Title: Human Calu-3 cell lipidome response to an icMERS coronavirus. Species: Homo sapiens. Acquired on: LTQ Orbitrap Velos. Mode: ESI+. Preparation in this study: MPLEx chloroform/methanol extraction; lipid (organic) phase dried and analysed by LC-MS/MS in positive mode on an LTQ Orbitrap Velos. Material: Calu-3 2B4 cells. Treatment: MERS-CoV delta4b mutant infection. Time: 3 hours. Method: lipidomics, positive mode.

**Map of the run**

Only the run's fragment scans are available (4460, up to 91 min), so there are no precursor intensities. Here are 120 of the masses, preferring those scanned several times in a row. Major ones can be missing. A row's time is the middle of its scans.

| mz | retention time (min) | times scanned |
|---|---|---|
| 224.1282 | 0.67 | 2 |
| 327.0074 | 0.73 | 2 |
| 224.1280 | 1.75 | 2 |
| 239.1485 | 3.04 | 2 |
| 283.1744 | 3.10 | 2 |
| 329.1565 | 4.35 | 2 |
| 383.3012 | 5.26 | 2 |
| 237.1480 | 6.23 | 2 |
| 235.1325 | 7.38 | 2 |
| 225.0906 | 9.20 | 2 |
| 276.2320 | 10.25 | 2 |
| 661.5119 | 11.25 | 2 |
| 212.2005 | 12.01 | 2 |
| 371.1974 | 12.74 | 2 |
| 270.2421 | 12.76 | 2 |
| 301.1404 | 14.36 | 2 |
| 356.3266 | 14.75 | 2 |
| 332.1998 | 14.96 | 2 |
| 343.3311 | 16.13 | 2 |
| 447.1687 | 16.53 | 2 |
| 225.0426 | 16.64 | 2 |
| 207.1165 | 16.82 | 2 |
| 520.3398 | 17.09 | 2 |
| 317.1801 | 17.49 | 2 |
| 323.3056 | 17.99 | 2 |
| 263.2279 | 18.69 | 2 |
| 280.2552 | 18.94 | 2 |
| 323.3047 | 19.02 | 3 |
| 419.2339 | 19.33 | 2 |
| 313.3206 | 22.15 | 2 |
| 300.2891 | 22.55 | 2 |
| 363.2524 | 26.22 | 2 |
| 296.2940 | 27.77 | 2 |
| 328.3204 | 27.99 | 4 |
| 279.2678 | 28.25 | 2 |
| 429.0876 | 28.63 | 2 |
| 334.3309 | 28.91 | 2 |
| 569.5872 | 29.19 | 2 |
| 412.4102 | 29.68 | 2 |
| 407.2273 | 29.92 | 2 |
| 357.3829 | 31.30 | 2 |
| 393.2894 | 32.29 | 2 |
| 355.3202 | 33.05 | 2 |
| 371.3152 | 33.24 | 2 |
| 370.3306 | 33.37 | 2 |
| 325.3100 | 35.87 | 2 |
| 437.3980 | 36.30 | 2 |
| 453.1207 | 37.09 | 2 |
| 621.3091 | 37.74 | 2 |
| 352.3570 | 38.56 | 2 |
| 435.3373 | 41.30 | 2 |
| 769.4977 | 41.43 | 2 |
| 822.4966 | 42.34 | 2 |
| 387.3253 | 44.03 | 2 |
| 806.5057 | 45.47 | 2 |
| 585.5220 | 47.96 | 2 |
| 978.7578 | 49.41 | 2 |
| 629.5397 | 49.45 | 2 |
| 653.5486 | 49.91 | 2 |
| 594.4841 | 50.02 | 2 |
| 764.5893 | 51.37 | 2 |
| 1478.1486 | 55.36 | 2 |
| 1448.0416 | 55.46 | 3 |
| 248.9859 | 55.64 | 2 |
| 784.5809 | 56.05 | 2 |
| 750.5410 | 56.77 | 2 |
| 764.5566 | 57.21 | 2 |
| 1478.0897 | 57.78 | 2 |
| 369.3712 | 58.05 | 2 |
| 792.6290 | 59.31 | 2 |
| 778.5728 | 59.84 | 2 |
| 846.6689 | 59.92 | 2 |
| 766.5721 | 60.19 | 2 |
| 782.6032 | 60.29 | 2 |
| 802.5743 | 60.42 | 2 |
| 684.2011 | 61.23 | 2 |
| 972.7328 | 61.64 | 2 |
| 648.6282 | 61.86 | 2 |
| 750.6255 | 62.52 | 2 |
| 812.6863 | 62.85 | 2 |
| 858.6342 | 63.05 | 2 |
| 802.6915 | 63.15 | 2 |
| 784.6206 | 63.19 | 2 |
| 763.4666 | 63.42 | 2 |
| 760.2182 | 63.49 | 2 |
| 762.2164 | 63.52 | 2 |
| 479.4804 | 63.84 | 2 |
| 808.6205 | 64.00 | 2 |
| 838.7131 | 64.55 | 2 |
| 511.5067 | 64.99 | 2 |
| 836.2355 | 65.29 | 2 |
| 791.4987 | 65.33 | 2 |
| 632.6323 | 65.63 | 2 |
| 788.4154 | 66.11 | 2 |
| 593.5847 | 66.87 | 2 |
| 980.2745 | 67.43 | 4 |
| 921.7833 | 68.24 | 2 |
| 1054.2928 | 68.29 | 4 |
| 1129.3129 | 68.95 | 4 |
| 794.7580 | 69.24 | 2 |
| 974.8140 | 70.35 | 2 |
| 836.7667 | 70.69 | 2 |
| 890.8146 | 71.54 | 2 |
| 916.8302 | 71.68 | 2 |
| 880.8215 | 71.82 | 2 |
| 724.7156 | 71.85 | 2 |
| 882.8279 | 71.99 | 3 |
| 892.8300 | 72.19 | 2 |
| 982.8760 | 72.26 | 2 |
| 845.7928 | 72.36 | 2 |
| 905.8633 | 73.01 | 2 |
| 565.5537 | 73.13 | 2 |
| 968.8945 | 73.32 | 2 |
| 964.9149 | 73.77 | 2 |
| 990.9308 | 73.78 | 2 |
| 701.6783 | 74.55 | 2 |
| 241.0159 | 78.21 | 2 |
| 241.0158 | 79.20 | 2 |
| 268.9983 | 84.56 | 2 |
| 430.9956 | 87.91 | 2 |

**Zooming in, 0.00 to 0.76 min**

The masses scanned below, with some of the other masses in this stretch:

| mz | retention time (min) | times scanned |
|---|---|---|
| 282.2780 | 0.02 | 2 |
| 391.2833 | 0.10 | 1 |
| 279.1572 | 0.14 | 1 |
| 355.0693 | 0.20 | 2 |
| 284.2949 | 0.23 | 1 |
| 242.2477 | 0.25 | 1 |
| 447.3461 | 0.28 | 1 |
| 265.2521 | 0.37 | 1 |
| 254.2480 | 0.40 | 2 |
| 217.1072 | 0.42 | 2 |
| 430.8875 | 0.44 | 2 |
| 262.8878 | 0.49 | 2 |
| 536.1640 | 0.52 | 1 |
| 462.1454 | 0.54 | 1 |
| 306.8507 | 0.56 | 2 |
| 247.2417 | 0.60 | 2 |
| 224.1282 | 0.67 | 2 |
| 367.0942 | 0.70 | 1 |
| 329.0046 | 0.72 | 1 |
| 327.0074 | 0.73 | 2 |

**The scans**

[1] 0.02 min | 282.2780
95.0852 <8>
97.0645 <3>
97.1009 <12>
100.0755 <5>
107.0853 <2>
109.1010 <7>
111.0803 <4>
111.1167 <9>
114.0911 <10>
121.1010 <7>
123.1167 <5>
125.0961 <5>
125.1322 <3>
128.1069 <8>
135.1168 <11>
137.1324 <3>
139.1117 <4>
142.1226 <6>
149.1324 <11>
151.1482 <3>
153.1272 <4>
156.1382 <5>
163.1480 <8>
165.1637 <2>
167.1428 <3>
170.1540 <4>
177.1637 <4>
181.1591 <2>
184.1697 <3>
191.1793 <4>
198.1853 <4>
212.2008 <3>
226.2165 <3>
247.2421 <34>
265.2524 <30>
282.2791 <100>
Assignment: A weak lead: FA 18:1 amide, C18H35NO, [M+H]+.
Annotated peaks: 95.0852 C7H11+; 97.0645 C6H9O+; 97.1009 C7H13+; 100.0755 C5H10NO+; 107.0853 C8H11+; 109.1010 C8H13+; 111.0803 C7H11O+; 111.1167 C8H15+; 114.0911 C6H12NO+; 121.1010 C9H13+; 123.1167 C9H15+; 125.0961 C8H13O+; 125.1322 C9H17+; 128.1069 C7H14NO+; 135.1168 C10H15+; 137.1324 C10H17+; 139.1117 C9H15O+; 142.1226 C8H16NO+; 149.1324 C11H17+; 151.1482 C11H19+; 153.1272 C10H17O+; 156.1382 C9H18NO+; 165.1637 C12H21+; 167.1428 C11H19O+; 170.1540 C10H20NO+; 181.1591 C12H21O+; 184.1697 C11H22NO+ loss of C7H14; 198.1853 C12H24NO+ loss of C6H12; 212.2008 C13H26NO+ loss of C5H10; 226.2165 C14H28NO+ loss of C4H8; 247.2421 C18H31+ loss of H2O + NH3; 265.2524 C18H33O+ loss of NH3; 282.2791 C18H36NO+ (precursor)

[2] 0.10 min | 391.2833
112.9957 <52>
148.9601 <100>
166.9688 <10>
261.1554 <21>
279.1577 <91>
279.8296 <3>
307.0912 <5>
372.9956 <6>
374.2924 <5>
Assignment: Best ion formula, uncertain: C24H39O4+. Some main peaks are unassigned, so the spectrum may be mixed.

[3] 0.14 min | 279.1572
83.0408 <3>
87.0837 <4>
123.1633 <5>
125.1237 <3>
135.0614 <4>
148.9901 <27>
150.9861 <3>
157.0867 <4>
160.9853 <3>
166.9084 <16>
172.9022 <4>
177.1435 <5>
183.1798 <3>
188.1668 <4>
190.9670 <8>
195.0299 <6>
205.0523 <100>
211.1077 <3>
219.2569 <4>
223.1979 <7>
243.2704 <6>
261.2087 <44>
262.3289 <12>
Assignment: Best ion formula, uncertain: C16H23O4+. A better scan would help confirm this. Some main peaks are unassigned, so the spectrum may be mixed.

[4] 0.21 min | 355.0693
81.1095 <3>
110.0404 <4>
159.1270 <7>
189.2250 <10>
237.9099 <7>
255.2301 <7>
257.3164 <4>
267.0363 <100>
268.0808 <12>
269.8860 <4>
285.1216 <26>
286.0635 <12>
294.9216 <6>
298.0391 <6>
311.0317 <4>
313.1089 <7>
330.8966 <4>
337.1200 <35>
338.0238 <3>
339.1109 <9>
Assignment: Reads as siloxane background ion. A better scan would help confirm this.

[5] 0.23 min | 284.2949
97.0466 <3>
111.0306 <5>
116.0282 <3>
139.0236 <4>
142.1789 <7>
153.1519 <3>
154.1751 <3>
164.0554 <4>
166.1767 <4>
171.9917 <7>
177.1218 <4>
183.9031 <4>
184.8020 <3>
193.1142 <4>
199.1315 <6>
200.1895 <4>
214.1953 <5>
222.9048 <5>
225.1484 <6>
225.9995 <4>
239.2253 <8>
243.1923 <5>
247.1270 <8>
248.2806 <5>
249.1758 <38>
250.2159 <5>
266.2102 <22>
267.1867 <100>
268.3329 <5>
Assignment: Best ion formula, uncertain: C18H38NO+. A better scan would help confirm this.

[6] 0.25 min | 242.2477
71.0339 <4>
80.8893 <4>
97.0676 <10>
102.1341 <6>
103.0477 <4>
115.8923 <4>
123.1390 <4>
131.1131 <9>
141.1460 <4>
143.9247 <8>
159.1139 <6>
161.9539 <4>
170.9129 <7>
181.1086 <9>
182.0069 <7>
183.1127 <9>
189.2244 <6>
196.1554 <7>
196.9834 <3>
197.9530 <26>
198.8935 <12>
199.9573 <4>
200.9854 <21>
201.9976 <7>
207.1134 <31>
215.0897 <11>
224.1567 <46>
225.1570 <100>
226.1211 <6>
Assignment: Best ion formula, uncertain: C15H32NO+. A better scan would help confirm this.

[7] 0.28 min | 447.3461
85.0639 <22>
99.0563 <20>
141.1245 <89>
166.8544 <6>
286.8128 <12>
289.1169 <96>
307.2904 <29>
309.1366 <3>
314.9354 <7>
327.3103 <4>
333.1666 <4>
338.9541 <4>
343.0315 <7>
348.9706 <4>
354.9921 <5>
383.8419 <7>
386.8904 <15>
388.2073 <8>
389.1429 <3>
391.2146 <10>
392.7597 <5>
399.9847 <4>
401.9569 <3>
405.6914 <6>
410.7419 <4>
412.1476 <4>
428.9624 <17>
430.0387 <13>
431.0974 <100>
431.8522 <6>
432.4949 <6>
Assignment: Best ion formula, uncertain: C28H47O4+. Some main peaks are unassigned, so the spectrum may be mixed.

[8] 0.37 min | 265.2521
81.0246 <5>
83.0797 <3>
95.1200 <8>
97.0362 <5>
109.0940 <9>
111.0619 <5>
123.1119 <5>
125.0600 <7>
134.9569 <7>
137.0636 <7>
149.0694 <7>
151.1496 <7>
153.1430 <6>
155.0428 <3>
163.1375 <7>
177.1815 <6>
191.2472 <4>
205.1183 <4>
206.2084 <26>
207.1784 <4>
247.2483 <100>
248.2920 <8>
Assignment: The ion is C18H33O+. A better scan would help confirm this. Some main peaks are unassigned, so the spectrum may be mixed.

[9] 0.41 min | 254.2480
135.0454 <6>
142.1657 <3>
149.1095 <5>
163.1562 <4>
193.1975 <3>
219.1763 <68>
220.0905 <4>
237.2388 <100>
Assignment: The ion is C16H32NO+. A better scan would help confirm this. Some main peaks are unassigned, so the spectrum may be mixed.

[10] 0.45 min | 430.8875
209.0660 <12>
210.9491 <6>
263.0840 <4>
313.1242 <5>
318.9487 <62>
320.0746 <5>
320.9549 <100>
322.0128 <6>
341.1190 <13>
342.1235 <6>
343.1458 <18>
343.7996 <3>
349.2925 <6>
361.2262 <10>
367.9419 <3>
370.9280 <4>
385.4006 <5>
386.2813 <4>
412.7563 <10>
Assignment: Reads as inorganic or metal-containing ion. A better scan would help confirm this.

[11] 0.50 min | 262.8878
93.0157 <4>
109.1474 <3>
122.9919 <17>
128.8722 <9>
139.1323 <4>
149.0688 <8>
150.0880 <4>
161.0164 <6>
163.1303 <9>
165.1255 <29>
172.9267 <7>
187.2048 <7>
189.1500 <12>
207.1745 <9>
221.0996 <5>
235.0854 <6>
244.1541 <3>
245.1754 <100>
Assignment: Reads as inorganic or metal-containing ion. A better scan would help confirm this.

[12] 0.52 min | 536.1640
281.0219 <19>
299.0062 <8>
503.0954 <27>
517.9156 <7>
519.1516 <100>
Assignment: Reads as siloxane background ion. A better scan would help confirm this.

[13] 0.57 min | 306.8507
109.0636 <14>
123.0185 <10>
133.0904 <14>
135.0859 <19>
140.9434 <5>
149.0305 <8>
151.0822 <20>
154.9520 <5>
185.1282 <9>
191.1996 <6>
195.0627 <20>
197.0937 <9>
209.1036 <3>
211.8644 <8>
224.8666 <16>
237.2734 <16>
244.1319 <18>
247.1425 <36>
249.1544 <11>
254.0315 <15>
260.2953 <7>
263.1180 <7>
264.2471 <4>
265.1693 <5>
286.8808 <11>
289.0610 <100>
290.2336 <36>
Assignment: Reads as inorganic or metal-containing ion. A better scan would help confirm this.

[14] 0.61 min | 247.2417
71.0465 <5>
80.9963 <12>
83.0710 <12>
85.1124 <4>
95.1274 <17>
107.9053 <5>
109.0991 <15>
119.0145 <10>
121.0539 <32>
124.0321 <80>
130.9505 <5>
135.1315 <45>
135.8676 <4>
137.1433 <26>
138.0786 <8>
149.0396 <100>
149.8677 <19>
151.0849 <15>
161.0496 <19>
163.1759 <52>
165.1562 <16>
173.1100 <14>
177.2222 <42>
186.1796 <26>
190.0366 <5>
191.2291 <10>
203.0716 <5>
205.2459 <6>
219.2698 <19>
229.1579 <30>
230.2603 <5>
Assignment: The ion is C18H31+. A better scan would help confirm this. Some main peaks are unassigned, so the spectrum may be mixed.

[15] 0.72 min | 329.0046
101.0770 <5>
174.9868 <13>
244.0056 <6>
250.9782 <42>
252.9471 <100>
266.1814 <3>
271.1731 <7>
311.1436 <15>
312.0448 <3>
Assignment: Reads as inorganic or metal-containing ion. A better scan would help confirm this.

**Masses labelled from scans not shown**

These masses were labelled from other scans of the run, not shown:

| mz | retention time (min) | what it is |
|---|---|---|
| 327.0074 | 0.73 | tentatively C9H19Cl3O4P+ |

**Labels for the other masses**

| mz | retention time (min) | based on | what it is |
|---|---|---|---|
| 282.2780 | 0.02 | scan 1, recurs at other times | tentatively FA 18:1 amide, C18H35NO [M+H]+, usually a lab contaminant (perhaps background, or a peak's tail) |
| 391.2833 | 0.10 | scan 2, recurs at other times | tentatively C24H39O4+ (the spectrum may be mixed) (perhaps background, or a peak's tail) |
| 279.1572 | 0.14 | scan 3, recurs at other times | tentatively C16H23O4+ (the spectrum may be mixed) (perhaps background, or a peak's tail) |
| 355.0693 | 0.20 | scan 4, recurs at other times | probably a siloxane background ion (perhaps background, or a peak's tail) |
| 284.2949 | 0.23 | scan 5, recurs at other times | tentatively C18H38NO+ (perhaps background, or a peak's tail) |
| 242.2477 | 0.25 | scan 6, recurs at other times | tentatively C15H32NO+ (perhaps background, or a peak's tail) |
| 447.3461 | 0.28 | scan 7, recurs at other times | tentatively C28H47O4+ (the spectrum may be mixed) (perhaps background, or a peak's tail) |
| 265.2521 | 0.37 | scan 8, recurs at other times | probably C18H33O+ (the spectrum may be mixed) (perhaps background, or a peak's tail) |
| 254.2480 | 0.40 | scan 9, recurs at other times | probably C16H32NO+ (the spectrum may be mixed) (perhaps background, or a peak's tail) |
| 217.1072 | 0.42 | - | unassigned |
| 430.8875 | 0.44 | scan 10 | probably an inorganic or metal-containing ion |
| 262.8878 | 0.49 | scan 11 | probably an inorganic or metal-containing ion |
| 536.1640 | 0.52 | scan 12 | probably a siloxane background ion |
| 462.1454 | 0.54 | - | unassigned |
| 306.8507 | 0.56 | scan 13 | probably an inorganic or metal-containing ion |
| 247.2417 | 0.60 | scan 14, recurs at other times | probably C18H31+ (the spectrum may be mixed) (perhaps background, or a peak's tail) |
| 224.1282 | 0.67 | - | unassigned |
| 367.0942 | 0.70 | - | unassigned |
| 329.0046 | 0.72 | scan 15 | probably an inorganic or metal-containing ion |